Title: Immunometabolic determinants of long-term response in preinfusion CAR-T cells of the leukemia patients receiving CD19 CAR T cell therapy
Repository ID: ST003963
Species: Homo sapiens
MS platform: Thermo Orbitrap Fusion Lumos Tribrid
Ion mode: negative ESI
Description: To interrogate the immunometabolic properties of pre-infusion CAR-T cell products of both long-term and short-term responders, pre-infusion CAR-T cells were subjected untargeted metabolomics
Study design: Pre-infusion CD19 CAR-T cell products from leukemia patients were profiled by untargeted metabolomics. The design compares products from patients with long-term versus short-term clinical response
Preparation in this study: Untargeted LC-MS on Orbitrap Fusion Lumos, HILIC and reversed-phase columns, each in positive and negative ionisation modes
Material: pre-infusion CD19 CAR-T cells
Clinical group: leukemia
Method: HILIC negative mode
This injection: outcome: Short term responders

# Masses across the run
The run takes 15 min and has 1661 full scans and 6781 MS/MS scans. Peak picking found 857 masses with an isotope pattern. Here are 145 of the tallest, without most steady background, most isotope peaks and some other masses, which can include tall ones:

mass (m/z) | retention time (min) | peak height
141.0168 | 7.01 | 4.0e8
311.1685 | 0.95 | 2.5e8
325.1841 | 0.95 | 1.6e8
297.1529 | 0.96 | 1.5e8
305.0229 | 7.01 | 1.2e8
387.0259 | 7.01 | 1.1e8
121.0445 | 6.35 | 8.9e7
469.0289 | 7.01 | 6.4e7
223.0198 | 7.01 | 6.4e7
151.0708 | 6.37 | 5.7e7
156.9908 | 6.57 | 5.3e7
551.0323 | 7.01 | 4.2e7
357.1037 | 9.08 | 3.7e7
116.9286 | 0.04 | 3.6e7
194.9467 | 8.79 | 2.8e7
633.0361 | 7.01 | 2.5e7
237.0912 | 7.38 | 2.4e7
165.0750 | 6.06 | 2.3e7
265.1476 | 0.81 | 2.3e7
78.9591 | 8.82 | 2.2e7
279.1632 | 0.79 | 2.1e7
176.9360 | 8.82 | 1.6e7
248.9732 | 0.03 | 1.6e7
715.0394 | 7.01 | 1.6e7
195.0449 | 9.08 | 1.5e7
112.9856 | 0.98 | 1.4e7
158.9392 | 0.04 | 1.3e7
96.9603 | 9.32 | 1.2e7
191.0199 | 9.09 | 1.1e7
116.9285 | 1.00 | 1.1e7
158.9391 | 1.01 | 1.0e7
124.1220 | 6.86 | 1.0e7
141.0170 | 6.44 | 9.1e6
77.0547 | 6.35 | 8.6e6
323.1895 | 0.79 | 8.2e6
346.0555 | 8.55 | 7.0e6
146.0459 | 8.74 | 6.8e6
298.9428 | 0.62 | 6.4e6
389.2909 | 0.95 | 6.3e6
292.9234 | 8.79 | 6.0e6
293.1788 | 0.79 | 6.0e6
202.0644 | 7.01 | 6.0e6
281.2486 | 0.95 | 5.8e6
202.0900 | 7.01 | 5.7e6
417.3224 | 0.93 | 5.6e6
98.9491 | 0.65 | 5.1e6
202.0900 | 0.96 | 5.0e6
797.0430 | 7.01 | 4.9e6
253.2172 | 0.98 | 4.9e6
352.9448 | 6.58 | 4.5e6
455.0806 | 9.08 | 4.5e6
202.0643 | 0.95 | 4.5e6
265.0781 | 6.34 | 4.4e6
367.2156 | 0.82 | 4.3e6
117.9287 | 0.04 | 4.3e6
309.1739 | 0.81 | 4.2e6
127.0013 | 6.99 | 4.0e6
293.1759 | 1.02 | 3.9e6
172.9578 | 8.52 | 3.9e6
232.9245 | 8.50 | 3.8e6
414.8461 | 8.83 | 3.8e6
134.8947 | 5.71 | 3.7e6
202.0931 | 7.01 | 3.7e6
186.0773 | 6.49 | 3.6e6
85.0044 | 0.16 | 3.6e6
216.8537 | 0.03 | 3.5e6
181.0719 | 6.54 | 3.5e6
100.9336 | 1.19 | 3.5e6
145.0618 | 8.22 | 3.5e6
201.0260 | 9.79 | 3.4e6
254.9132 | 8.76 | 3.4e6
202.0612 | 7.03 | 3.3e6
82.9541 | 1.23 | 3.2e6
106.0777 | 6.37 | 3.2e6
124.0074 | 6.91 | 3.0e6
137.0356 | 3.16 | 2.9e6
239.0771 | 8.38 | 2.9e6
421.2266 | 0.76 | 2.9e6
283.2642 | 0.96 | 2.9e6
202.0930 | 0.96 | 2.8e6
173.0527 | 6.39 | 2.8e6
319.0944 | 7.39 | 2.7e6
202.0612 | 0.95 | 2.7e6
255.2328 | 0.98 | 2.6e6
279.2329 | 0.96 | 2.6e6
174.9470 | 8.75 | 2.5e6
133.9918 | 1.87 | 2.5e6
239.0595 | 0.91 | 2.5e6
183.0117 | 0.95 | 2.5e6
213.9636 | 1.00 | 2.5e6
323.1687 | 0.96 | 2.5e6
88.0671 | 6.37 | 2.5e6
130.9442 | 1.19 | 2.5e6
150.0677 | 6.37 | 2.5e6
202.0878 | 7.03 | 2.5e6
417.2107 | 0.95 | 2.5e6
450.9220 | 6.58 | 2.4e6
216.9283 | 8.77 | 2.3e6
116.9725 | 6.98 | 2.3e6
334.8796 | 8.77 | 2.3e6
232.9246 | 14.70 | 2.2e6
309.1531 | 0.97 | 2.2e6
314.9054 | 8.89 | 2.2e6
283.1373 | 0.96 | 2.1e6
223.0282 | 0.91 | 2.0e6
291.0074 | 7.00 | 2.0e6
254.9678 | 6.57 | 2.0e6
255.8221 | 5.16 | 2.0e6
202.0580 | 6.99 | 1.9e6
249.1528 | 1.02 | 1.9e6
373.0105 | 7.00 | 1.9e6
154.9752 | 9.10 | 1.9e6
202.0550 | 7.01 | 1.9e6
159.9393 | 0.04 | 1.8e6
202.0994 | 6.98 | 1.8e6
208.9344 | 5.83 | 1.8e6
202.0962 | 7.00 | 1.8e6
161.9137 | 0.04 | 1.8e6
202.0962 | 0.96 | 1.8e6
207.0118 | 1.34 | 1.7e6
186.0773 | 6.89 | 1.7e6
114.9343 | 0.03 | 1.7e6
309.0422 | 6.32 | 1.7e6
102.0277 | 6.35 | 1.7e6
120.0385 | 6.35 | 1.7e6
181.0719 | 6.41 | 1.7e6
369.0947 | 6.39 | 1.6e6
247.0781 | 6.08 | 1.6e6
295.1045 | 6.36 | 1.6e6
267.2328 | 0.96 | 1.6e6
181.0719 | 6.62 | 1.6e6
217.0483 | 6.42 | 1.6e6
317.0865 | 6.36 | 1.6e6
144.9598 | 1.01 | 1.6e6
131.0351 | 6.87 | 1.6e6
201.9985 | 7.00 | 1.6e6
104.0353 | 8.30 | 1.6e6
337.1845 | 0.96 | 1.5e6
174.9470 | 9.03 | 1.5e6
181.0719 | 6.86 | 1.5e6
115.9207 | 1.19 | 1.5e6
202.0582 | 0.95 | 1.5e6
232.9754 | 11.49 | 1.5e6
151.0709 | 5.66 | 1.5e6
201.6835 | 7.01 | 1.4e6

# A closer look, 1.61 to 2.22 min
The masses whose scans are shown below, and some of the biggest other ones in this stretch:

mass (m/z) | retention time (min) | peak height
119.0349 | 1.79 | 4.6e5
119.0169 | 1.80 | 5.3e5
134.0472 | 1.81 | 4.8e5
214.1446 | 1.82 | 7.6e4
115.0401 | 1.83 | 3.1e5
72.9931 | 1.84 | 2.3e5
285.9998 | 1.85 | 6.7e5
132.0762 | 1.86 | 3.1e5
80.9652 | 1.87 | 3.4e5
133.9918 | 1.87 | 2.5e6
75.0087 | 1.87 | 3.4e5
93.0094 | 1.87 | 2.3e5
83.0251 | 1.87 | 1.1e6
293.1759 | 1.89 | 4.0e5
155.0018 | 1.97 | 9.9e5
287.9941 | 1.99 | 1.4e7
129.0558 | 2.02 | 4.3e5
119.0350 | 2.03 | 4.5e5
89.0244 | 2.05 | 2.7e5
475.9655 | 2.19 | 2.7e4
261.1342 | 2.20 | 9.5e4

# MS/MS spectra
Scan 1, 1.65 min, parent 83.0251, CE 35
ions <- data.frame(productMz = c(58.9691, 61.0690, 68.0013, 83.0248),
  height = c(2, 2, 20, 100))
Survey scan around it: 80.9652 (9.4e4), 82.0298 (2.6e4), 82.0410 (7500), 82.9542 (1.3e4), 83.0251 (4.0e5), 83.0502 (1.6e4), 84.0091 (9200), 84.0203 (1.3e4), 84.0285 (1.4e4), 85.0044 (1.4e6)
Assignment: Ion C3H3N2O-, likely [M-H]- of C3H4N2O; structure open. (p = 0.93).
Peak assignments: 68.0013 = C2N2O-•; 83.0248 = C3H3N2O- precursor
Chance of each structure for C3H4N2O [M-H]-: 1,3-Dihydroimidazol-2-one, O=c1[nH]cc[nH]1 14%; something else 86%

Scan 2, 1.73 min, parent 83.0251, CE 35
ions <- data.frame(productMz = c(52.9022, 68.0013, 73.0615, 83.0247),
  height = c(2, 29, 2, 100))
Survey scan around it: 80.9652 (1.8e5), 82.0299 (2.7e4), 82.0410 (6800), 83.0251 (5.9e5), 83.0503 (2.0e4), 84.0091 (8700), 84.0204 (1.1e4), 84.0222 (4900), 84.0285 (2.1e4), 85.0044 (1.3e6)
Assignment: Ion C3H3N2O-, likely [M-H]- of C3H4N2O; structure open. (p = 0.94).
Peak assignments: 68.0013 = C2N2O-•; 83.0247 = C3H3N2O- precursor
Chance of each structure for C3H4N2O [M-H]-: 1,3-Dihydroimidazol-2-one, O=c1[nH]cc[nH]1 14%; something else 86%

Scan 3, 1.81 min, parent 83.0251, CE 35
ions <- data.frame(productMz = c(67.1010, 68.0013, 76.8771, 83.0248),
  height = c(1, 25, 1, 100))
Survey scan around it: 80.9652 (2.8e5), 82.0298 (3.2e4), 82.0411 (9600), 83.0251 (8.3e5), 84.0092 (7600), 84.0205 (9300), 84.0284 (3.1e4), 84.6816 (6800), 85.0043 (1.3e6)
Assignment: Ion C3H3N2O-, likely [M-H]- of C3H4N2O; structure open. (p = 0.90).
Peak assignments: 68.0013 = C2N2O-•; 83.0248 = C3H3N2O- precursor
Chance of each structure for C3H4N2O [M-H]-: 1,3-Dihydroimidazol-2-one, O=c1[nH]cc[nH]1 32%; something else 68%

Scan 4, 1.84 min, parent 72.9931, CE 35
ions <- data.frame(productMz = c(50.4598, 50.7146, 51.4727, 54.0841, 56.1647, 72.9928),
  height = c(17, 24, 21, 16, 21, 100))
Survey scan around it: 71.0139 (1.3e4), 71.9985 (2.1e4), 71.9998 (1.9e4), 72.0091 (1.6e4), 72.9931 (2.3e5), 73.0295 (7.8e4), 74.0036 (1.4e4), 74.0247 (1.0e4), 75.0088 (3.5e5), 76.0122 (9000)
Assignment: Composition C2HO3-; not identified further. This scan alone may not settle the call.

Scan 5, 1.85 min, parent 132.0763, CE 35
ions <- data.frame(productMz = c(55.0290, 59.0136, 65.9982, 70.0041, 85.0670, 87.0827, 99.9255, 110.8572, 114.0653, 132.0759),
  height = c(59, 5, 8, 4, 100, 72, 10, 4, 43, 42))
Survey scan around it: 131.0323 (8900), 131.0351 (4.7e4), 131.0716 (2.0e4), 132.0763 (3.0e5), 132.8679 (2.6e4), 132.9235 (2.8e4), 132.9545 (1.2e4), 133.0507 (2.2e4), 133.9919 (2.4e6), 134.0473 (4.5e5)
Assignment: Mass differences fit H2O to 114.0653. Low-mass fragments fit 59.0136 C2H3O2-. No formula scored well. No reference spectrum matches.

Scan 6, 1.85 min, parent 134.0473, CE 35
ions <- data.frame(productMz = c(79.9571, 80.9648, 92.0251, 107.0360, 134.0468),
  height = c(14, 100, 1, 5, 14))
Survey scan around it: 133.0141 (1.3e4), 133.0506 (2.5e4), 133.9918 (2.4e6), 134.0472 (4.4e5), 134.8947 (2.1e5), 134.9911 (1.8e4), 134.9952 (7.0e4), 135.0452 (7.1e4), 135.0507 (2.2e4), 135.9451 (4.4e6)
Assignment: Composition C5H4N5-; not identified further. This scan alone may not settle the call. Some main peaks are unassigned, so the spectrum may be mixed. The spectrum may be mixed.

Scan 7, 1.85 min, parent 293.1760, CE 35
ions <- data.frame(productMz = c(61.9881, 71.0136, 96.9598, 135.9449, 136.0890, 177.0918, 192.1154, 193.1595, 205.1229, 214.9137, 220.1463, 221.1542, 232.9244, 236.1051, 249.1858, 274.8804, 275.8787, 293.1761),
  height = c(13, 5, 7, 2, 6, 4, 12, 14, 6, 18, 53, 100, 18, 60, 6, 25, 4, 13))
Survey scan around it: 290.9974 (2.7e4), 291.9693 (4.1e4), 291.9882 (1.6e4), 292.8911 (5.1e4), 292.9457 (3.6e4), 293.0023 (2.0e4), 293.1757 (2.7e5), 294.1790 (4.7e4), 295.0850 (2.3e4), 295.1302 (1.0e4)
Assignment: Composition C17H25O4-; not identified further. (p = 1.00). Class: Prenol lipids.
Peak assignments: 71.0136 = C3H3O2-; 192.1154 = C12H16O2-•; 193.1595 = C13H21O-; 205.1229 = C13H17O2-; 220.1463 = C14H20O2-•; 221.1542 = C14H21O2-; 236.1051 = C13H16O4-•; 249.1858 = C16H25O2-; 293.1761 = C17H25O4- precursor

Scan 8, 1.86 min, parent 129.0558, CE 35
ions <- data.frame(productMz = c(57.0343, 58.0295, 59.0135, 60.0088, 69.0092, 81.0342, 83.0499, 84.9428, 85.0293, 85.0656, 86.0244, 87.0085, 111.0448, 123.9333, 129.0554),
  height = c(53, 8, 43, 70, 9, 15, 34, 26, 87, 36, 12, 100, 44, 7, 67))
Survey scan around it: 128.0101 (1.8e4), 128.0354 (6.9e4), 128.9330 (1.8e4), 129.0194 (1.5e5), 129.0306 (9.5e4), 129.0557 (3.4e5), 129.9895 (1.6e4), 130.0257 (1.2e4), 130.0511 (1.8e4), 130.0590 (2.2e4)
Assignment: Composition C6H9O3-; not identified further. (p = 1.00).
Peak assignments: 57.0343 = C3H5O-; 59.0135 = C2H3O2-; 81.0342 = C5H5O-; 83.0499 = C5H7O-; 85.0293 = C4H5O2-; 85.0656 = C5H9O-; 87.0085 = C3H3O3-; 111.0448 = C6H7O2-; 129.0554 = C6H9O3- precursor

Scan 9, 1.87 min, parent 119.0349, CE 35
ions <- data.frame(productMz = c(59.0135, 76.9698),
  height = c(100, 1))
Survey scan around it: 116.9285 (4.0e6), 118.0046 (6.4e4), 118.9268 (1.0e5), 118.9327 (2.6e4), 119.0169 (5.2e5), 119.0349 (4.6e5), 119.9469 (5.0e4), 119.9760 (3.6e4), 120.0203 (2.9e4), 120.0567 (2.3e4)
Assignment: Composition C4H7O4-; not identified further. (p = 1.00) The spectrum may be mixed.
Peak assignments: 59.0135 = C2H3O2-

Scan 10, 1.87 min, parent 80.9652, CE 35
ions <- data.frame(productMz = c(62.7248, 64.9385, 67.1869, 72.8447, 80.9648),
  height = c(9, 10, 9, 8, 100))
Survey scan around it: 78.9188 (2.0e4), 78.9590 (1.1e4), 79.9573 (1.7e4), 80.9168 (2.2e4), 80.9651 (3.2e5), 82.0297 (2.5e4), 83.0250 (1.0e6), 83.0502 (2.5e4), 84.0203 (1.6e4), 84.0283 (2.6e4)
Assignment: Composition HO3S-; not identified further. May be an in-source fragment.

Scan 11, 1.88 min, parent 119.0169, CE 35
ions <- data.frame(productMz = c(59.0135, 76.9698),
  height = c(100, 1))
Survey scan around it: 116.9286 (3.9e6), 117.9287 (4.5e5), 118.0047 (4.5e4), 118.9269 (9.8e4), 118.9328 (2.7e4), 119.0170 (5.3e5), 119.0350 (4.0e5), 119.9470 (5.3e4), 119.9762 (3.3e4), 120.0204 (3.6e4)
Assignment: Ion C4H7O2S-, likely [M-H]- of C4H8O2S; structure open. (p = 0.89) The spectrum may be mixed.
Peak assignments: 59.0135 = C2H3O2-
Chance of each structure for C4H8O2S [M-H]-: 3-(Methylthio)propionic acid, CSCCC(=O)O 21%; 2-sulfanylethyl acetate, CC(=O)OCCS 3%; something else 76%

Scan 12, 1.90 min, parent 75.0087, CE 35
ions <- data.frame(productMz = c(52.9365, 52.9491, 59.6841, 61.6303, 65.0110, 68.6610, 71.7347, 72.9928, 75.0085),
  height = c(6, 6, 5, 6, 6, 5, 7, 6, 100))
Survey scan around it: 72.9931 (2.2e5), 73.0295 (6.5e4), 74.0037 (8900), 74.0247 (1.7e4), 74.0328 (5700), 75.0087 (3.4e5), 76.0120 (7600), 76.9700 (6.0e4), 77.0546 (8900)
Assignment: Ion C2H3O3-, likely [M-H]- of C2H4O3; structure open.

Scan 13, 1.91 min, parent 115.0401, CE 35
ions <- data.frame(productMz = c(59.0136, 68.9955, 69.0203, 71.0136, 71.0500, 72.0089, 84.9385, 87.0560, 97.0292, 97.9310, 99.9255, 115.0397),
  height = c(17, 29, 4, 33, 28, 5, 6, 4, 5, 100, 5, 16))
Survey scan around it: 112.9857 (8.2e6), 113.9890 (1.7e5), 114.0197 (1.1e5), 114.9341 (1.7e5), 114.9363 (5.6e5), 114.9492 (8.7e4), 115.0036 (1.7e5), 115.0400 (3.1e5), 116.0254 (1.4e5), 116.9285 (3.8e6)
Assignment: Composition C5H7O3-; not identified further. The spectrum may be mixed.

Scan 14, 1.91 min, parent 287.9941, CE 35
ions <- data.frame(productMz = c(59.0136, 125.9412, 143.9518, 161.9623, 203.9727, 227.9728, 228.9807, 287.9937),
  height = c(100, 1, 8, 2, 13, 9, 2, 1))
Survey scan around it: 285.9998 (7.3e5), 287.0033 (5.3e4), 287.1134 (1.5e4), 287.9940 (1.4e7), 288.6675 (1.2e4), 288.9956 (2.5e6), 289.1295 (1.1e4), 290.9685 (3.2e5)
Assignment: Low-mass fragments fit 59.0136 C2H3O2-. Formula candidates: C8H8N3O5P2-, score 0.32. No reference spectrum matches.

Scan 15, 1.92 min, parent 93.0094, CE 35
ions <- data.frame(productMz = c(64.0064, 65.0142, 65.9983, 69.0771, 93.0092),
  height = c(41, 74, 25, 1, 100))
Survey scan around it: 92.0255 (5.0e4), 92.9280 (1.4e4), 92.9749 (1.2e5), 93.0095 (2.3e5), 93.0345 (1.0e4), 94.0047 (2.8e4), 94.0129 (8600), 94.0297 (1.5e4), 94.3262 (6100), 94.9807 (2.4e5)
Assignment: Tentatively 2-(hydroxymethylidene)propanedinitrile, N#CC(C#N)=CO (C4H2N2O, [M-H]-). (p = 0.52).
Peak assignments: 64.0064 = C3N2-•; 65.0142 = C3HN2-; 65.9983 = C3NO-; 93.0092 = C4HN2O- precursor
Chance of each structure for C4H2N2O [M-H]-: 2-(hydroxymethylidene)propanedinitrile, N#CC(C#N)=CO 52%; something else 48%

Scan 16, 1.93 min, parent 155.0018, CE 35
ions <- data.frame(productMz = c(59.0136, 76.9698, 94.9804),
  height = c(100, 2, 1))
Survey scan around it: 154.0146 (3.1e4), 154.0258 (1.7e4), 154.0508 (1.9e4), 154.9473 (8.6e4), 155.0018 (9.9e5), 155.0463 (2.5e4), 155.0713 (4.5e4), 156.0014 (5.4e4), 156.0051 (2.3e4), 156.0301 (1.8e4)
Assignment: Best ion formula, uncertain: C3H7O5S-. The call may need more than this one scan. (p = 0.84).
Peak assignments: 59.0136 = C2H3O2-
Chance of each structure for C3H8O5S [M-H]-: LLQ, O=S(=O)(O)CC(O)CO 45%; 2,2-dihydroxypropane-1-sulfonic acid, CC(O)(O)CS(=O)(=O)O 3%; something else 52%

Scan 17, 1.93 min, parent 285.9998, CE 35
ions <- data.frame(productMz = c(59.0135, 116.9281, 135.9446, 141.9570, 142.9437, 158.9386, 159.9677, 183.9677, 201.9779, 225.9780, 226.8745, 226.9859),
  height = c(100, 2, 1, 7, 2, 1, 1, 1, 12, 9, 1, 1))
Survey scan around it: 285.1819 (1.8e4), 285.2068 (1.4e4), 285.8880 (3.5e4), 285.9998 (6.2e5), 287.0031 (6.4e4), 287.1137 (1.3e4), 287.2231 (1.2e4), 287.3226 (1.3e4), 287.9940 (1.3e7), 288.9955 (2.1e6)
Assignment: Low-mass fragments fit 59.0135 C2H3O2-. Formula candidates: C5H10N3O7P2-, score 0.08. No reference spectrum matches.

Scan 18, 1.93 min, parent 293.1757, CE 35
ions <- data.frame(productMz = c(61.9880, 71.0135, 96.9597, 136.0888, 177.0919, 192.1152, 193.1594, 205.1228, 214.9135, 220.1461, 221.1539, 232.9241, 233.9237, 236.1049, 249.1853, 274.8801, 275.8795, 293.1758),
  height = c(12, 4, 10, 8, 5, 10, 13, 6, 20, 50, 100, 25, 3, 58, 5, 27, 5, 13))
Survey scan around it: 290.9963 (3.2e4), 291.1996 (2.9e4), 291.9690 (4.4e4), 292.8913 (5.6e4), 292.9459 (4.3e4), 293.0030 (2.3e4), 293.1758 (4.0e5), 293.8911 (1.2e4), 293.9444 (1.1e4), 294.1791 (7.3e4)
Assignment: Composition C17H25O4-; not identified further. (p = 1.00). Class: Prenol lipids.
Peak assignments: 71.0135 = C3H3O2-; 177.0919 = C11H13O2-; 192.1152 = C12H16O2-•; 193.1594 = C13H21O-; 205.1228 = C13H17O2-; 220.1461 = C14H20O2-•; 221.1539 = C14H21O2-; 236.1049 = C13H16O4-•; 249.1853 = C16H25O2-; 293.1758 = C17H25O4- precursor

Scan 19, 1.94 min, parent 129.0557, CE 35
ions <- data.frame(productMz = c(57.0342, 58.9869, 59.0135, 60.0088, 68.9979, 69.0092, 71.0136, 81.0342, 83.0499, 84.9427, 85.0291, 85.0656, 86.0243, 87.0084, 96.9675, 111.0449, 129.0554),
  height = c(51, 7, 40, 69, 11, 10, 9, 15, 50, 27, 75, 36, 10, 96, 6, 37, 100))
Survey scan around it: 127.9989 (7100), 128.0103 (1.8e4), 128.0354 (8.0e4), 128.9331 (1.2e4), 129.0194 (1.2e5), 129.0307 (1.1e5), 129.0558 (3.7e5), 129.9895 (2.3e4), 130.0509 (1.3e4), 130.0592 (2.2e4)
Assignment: Composition C6H9O3-; not identified further. (p = 1.00).
Peak assignments: 57.0342 = C3H5O-; 59.0135 = C2H3O2-; 68.9979 = C3HO2-; 71.0136 = C3H3O2-; 81.0342 = C5H5O-; 83.0499 = C5H7O-; 85.0291 = C4H5O2-; 85.0656 = C5H9O-; 87.0084 = C3H3O3-; 111.0449 = C6H7O2-; 129.0554 = C6H9O3- precursor

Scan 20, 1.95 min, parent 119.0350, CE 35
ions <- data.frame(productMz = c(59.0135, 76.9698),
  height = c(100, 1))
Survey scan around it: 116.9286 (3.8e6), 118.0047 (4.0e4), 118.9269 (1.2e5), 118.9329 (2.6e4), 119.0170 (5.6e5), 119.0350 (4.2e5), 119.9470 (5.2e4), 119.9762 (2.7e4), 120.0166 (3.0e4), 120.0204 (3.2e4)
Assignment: Composition C4H7O4-; not identified further. (p = 1.00) The spectrum may be mixed.
Peak assignments: 59.0135 = C2H3O2-

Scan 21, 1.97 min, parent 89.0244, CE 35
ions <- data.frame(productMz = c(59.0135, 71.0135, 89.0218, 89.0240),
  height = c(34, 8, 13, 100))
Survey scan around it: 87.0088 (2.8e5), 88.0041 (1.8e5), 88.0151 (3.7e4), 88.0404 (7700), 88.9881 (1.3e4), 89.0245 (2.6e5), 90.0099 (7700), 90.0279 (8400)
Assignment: Ion C3H5O3-, likely [M-H]- of C3H6O3; structure open. (p = 0.99). Class: Organooxygen compounds.
Peak assignments: 59.0135 = C2H3O2-; 71.0135 = C3H3O2-; 89.0240 = C3H5O3- precursor
Chance of each structure for C3H6O3 [M-H]-: Glyceraldehyde, O=CC(O)CO 18%; 3-hydroxypropionic acid, O=C(O)CCO 16%; Lactic acid, CC(O)C(=O)O 5%; something else 61%

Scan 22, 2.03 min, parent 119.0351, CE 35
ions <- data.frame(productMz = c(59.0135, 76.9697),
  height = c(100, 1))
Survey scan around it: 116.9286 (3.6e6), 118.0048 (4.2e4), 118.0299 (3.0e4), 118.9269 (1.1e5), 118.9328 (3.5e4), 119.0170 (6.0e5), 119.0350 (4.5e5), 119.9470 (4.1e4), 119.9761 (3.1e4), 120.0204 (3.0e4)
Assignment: Composition C4H7O4-; not identified further. (p = 1.00) The spectrum may be mixed.
Peak assignments: 59.0135 = C2H3O2-

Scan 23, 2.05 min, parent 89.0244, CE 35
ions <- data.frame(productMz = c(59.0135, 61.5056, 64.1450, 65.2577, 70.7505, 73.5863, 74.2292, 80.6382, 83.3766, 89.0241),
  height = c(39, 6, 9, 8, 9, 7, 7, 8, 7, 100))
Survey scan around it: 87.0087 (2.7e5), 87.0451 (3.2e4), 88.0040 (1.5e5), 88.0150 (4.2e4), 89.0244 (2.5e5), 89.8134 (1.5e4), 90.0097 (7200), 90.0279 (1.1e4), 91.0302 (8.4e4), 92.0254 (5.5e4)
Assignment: Composition C3H5O3-; not identified further. This scan alone may not settle the call.

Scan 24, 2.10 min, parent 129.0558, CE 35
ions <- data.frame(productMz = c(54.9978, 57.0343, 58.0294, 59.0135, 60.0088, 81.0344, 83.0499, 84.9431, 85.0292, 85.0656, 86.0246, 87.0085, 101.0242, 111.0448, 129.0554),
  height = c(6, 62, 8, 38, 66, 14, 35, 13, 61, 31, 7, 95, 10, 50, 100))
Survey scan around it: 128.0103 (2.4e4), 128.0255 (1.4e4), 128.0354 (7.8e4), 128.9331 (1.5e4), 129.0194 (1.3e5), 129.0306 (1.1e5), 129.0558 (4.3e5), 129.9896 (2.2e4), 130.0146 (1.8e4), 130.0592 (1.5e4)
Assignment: Composition C6H9O3-; not identified further. (p = 1.00).
Peak assignments: 57.0343 = C3H5O-; 59.0135 = C2H3O2-; 81.0344 = C5H5O-; 83.0499 = C5H7O-; 85.0292 = C4H5O2-; 85.0656 = C5H9O-; 87.0085 = C3H3O3-; 101.0242 = C4H5O3-; 111.0448 = C6H7O2-; 129.0554 = C6H9O3- precursor

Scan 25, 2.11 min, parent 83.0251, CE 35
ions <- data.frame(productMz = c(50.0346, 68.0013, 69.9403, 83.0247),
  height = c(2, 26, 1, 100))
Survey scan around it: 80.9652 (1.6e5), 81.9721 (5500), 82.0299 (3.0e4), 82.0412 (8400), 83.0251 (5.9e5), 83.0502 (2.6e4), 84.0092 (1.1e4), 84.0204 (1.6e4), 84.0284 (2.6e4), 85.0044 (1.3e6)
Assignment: Ion C3H3N2O-, likely [M-H]- of C3H4N2O; structure open. (p = 0.95).
Peak assignments: 68.0013 = C2N2O-•; 83.0247 = C3H3N2O- precursor
Chance of each structure for C3H4N2O [M-H]-: 1,3-Dihydroimidazol-2-one, O=c1[nH]cc[nH]1 23%; something else 77%

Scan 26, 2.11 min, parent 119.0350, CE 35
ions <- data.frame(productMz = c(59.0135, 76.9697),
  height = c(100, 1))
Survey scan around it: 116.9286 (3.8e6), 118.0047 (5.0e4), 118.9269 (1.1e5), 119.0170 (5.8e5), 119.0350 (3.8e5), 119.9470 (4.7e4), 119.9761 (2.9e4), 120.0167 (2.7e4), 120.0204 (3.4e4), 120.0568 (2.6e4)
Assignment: Composition C4H7O4-; not identified further. (p = 1.00) The spectrum may be mixed.
Peak assignments: 59.0135 = C2H3O2-

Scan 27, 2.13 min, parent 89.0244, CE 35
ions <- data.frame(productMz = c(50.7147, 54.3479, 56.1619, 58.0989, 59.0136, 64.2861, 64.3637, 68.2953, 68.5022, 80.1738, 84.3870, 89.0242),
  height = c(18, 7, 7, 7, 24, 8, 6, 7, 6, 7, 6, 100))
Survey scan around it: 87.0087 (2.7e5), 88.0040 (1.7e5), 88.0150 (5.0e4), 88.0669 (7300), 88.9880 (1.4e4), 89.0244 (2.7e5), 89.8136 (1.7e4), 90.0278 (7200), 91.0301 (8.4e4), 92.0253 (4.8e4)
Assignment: Composition C3H5O3-; not identified further. This scan alone may not settle the call.

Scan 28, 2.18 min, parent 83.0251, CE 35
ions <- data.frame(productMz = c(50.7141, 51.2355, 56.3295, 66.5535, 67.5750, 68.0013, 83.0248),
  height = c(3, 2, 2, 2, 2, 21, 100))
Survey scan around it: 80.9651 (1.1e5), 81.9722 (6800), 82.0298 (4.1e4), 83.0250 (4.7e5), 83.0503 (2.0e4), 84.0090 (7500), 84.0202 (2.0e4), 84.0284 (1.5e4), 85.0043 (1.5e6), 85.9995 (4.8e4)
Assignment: Ion C3H3N2O-, likely [M-H]- of C3H4N2O; structure open. This scan alone may not settle the call. (p = 0.83).
Peak assignments: 68.0013 = C2N2O-•; 83.0248 = C3H3N2O- precursor
Chance of each structure for C3H4N2O [M-H]-: 1,3-Dihydroimidazol-2-one, O=c1[nH]cc[nH]1 10%; something else 90%

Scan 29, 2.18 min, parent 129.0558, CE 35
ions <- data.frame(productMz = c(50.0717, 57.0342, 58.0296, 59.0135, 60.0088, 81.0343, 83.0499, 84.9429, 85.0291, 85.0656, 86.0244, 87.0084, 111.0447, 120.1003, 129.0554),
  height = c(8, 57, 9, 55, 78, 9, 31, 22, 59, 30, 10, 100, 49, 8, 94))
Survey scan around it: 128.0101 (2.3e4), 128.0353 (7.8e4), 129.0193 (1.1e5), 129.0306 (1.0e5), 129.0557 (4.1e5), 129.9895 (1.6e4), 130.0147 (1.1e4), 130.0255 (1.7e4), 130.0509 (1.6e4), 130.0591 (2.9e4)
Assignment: Composition C6H9O3-; not identified further. (p = 1.00).
Peak assignments: 57.0342 = C3H5O-; 59.0135 = C2H3O2-; 81.0343 = C5H5O-; 83.0499 = C5H7O-; 85.0291 = C4H5O2-; 85.0656 = C5H9O-; 87.0084 = C3H3O3-; 111.0447 = C6H7O2-; 129.0554 = C6H9O3- precursor

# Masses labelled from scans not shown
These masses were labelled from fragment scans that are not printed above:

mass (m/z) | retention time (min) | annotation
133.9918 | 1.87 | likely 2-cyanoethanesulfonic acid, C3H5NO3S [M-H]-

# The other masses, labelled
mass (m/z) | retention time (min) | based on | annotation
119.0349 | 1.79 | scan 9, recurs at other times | C4H7O4- (the spectrum may be mixed) (perhaps background, or a peak's tail)
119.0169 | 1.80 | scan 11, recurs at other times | probably C4H8O2S [M-H]- (the spectrum may be mixed) (perhaps background, or a peak's tail)
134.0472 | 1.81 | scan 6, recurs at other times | probably C5H4N5- (the spectrum may be mixed) (perhaps background, or a peak's tail)
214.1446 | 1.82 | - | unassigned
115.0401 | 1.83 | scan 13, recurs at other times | probably C5H7O3- (the spectrum may be mixed) (perhaps background, or a peak's tail)
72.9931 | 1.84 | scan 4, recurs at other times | probably C2HO3- (perhaps background, or a peak's tail)
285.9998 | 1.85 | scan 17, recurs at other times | unassigned (perhaps background, or a peak's tail)
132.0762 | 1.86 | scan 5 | unassigned
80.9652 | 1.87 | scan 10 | probably HO3S-
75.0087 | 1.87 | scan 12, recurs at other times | probably C2H4O3 [M-H]- (perhaps background, or a peak's tail)
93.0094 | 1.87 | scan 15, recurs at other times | tentatively 2-(hydroxymethylidene)propanedinitrile, C4H2N2O [M-H]- (perhaps background, or a peak's tail)
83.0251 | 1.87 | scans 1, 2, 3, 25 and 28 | probably C3H4N2O [M-H]-
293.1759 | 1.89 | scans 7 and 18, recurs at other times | C17H25O4- (perhaps background, or a peak's tail)
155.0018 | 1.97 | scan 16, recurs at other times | tentatively C3H7O5S- (perhaps background, or a peak's tail)
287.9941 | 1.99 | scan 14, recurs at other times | unassigned (perhaps background, or a peak's tail)
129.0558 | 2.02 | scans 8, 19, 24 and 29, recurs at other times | C6H9O3- (perhaps background, or a peak's tail)
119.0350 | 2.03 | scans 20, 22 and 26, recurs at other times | C4H7O4- (the spectrum may be mixed) (perhaps background, or a peak's tail)
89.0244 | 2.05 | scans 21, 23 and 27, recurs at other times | probably C3H6O3 [M-H]- (perhaps background, or a peak's tail)
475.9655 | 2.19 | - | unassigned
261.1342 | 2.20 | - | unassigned